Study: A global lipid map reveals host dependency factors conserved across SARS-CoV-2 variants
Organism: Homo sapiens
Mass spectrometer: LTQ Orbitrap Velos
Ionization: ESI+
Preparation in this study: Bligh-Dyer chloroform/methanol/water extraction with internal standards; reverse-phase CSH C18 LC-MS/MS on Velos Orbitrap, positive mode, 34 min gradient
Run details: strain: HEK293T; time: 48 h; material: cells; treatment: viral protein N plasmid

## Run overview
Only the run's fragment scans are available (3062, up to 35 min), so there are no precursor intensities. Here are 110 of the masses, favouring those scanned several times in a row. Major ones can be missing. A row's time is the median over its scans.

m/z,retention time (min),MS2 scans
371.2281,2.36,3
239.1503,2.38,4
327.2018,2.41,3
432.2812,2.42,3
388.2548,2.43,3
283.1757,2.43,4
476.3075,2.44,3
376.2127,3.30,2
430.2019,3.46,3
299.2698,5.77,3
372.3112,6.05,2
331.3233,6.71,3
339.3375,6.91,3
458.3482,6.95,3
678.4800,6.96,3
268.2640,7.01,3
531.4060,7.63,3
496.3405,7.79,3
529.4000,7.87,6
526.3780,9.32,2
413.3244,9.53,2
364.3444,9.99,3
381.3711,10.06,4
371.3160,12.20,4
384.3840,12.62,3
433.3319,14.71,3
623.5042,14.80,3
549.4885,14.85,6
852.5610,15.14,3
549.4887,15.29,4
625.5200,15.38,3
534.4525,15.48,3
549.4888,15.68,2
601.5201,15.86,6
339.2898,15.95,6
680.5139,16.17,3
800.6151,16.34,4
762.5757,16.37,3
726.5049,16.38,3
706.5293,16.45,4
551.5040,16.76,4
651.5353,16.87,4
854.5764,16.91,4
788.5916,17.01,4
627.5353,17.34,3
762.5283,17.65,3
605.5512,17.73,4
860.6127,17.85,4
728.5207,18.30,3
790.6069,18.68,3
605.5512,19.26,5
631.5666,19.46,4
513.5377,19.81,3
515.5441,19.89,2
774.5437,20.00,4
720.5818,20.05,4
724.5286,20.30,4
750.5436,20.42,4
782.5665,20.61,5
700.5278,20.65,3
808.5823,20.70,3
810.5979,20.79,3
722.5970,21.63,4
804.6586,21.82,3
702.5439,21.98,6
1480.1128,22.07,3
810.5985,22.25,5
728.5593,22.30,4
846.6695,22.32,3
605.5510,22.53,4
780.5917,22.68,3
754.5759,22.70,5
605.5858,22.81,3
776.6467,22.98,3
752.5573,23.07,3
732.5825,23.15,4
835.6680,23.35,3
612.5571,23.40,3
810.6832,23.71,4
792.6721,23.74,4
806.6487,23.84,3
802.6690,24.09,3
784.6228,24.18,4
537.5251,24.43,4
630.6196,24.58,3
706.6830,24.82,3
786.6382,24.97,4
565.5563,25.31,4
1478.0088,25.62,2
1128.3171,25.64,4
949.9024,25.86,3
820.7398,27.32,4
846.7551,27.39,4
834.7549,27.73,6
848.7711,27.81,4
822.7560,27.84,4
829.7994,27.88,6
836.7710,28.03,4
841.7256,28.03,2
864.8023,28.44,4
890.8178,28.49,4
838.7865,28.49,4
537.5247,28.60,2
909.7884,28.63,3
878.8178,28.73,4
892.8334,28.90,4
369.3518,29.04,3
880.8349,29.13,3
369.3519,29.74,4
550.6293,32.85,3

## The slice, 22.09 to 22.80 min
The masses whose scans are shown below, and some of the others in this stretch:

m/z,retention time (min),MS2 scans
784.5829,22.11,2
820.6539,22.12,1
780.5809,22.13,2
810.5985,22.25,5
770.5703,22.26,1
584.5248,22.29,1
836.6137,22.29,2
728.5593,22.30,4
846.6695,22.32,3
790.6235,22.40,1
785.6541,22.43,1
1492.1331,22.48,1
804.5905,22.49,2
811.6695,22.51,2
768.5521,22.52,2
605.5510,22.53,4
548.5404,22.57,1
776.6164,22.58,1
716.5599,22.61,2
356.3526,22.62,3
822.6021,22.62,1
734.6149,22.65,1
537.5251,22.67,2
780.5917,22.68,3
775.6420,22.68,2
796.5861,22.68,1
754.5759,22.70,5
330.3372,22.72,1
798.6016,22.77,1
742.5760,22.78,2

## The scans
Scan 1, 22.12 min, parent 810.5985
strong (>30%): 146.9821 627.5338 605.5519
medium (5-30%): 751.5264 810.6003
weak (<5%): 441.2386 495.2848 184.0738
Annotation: Composition C44H86NNaO8P+; not identified further. A better scan would help confirm this. Estimated probability 0.92.
Annotated peaks:
- m/z 146.9821 C2H5NaO4P+
- m/z 605.5519 C39H73O4+
- m/z 751.5264 C41H77NaO8P+ loss of C3H9N
- m/z 810.6003 C44H86NNaO8P+ (precursor)

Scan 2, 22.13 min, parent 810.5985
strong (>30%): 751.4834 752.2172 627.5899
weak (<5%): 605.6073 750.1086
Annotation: Composition C44H86NNaO8P+; not identified further. A better scan would help confirm this. Much of the strong signal is not assigned to this ion.

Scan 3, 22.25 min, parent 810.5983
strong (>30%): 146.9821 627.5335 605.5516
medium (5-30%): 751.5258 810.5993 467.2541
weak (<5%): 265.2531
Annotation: Best ion formula, uncertain: C44H86NNaO8P+. A better scan would help confirm this. Estimated probability 0.88.
Annotated peaks:
- m/z 146.9821 C2H5NaO4P+
- m/z 467.2541 C23H41NaO6P+
- m/z 605.5516 C39H73O4+
- m/z 751.5258 C41H77NaO8P+ loss of C3H9N
- m/z 810.5993 C44H86NNaO8P+ (precursor)

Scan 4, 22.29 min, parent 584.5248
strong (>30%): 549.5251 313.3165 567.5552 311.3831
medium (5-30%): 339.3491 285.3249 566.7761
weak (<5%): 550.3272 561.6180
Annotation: Best ion formula, uncertain: C35H70NO5+. Much of the strong signal is not assigned to this ion.

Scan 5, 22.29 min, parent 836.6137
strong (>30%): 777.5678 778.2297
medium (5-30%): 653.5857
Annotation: Ion C46H88NNaO8P+, likely [M+Na]+ of C46H88NO8P; structure open. A better scan would help confirm this. Estimated probability 0.81.
Annotated peaks:
- m/z 777.5678 C43H81NNaO7P+•

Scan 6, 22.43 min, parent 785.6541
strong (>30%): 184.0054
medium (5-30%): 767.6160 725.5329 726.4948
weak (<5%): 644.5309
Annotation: Best ion formula, uncertain: C45H90N2O6P+. A better scan would help confirm this. Much of the strong signal is not assigned to this ion.

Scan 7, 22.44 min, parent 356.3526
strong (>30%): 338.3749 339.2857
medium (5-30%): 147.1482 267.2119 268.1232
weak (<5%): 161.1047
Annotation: Composition C22H46NO2+; not identified further. Much of the strong signal is not assigned to this ion.

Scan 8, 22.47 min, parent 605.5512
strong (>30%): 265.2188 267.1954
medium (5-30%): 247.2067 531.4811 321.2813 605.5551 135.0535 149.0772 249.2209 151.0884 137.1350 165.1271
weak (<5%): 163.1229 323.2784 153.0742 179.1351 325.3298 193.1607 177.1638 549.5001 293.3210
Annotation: Composition C39H73O4+; not identified further. A better scan would help confirm this.

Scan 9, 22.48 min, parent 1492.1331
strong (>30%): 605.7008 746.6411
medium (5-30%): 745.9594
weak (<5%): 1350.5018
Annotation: Best ion formula, uncertain: C82H161N2O16P2+. This ion alone may not settle the call. Much of the strong signal is not assigned to this ion.

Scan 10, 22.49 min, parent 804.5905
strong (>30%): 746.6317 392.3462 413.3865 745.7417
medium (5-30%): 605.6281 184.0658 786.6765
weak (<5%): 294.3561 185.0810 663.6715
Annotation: Best ion formula, uncertain: C47H83NO7P+.

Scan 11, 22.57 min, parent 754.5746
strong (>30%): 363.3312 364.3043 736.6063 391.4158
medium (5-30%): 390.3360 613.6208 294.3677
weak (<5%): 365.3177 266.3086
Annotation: Best ion formula, uncertain: C43H81NO7P+. A better scan would help confirm this. Much of the strong signal is not assigned to this ion.

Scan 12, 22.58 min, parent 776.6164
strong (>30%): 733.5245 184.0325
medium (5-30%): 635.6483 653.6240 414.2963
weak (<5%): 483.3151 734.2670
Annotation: Best ion formula, uncertain: C43H87NO8P+. A better scan would help confirm this. Much of the strong signal is not assigned to this ion.

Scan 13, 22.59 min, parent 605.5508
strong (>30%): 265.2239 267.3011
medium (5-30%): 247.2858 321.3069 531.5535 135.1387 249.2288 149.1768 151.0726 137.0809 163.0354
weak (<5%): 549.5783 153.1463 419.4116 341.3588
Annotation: Composition C39H73O4+; not identified further. A better scan would help confirm this. Much of the strong signal is not assigned to this ion.

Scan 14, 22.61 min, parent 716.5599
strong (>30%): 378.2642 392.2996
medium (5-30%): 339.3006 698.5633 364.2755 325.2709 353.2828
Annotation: Best ion formula, uncertain: C40H79NO7P+. Estimated probability 0.82. Class: Glycerophospholipids.
Annotated peaks:
- m/z 353.2828 C18H42O4P+
- m/z 364.2755 C26H36O+•
- m/z 378.2642 C22H36NO4+

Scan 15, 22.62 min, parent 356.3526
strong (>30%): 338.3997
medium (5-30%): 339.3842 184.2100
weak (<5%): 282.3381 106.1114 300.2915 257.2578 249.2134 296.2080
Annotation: Composition C22H46NO2+; not identified further. Much of the strong signal is not assigned to this ion.

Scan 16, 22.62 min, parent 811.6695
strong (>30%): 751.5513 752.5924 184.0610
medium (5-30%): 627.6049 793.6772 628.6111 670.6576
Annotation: Best ion formula, uncertain: C47H92N2O6P+. A better scan would help confirm this.

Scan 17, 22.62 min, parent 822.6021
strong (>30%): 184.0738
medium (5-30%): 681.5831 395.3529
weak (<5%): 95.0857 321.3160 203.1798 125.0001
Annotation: Best ion formula, uncertain: C47H85NO8P+. Estimated probability 0.90. Class: Glycerophospholipids.
Annotated peaks:
- m/z 184.0738 C5H15NO4P+
- m/z 395.3529 C25H47O3+
- m/z 681.5831 C45H77O4+

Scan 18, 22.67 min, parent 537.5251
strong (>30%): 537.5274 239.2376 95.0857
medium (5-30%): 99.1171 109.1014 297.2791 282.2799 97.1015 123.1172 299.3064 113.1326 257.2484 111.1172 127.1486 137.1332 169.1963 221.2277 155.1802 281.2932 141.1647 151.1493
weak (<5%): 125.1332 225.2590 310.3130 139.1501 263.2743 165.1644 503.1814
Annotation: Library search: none. Tentative formulas, best first: C35H69O3+, score 0.81. The first would be C35H68O3 as [M+H]+. Under C35H69O3+: fragment formulas: 297.2791 C19H37O2+, 263.2743 C19H35+, 257.2484 C16H33O2+, 239.2376 C16H31O+, 169.1963 C12H25+, 165.1644 C12H21+, 155.1802 C11H23+, 151.1493 C11H19+, 141.1647 C10H21+, 137.1332 C10H17+, 127.1486 C9H19+, 125.1332 C9H17+, 123.1172 C9H15+, 113.1326 C8H17+, 111.1172 C8H15+, 109.1014 C8H13+, 99.1171 C7H15+, 97.1015 C7H13+, 95.0857 C7H11+.

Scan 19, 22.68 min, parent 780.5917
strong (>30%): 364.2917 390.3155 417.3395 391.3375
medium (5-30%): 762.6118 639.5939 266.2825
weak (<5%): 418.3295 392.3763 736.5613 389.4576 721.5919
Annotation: Best ion formula, uncertain: C45H83NO7P+. A better scan would help confirm this. Estimated probability 0.89.
Annotated peaks:
- m/z 390.3155 C28H40N+
- m/z 391.3375 C29H43+
- m/z 417.3395 C30H43N+•

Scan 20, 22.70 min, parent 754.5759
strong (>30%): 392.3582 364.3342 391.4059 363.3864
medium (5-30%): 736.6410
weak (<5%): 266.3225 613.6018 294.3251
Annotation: Composition C43H81NO7P+; not identified further. Estimated probability 0.98. Class: Glycerophospholipids. A better scan would help confirm this.

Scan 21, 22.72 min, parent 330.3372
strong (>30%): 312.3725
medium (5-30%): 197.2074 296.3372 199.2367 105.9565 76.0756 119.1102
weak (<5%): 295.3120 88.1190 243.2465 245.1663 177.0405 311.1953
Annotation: Best ion formula, uncertain: C20H44NO2+. Much of the strong signal is not assigned to this ion.

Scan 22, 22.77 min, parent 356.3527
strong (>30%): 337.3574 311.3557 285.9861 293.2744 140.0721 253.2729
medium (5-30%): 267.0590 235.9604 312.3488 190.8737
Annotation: Ion C22H46NO2+, likely [M+H]+ of C22H45NO2; structure open. Much of the strong signal is not assigned to this ion.

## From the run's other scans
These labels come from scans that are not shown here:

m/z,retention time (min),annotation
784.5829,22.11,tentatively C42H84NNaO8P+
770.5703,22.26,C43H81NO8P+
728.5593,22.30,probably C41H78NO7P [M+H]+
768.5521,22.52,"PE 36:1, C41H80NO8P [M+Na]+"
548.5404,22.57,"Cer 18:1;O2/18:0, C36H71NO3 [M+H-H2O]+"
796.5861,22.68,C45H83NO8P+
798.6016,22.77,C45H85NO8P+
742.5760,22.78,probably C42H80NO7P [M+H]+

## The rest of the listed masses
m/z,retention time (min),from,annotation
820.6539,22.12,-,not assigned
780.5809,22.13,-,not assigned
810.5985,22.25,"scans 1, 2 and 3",probably C44H86NNaO8P+
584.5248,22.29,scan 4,tentatively C35H70NO5+ (the spectrum may be mixed)
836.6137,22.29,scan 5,probably C46H88NO8P [M+Na]+
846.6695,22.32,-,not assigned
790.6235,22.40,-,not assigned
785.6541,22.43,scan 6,tentatively C45H90N2O6P+ (the spectrum may be mixed)
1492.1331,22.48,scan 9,tentatively C82H161N2O16P2+ (the spectrum may be mixed)
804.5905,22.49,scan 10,tentatively C47H83NO7P+
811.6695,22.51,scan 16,tentatively C47H92N2O6P+
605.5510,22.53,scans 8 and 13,probably C39H73O4+
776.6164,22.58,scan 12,tentatively C43H87NO8P+ (the spectrum may be mixed)
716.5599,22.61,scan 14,tentatively C40H79NO7P+
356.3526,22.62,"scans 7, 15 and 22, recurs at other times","probably C22H45NO2 [M+H]+ (the spectrum may be mixed) (perhaps background, or a peak's tail)"
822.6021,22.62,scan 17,tentatively C47H85NO8P+
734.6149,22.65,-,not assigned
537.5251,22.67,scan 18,not assigned
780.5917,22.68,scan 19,tentatively C45H83NO7P+
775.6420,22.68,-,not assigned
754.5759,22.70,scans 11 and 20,tentatively C43H81NO7P+ (the spectrum may be mixed)
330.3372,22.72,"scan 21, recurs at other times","tentatively C20H44NO2+ (the spectrum may be mixed) (perhaps background, or a peak's tail)"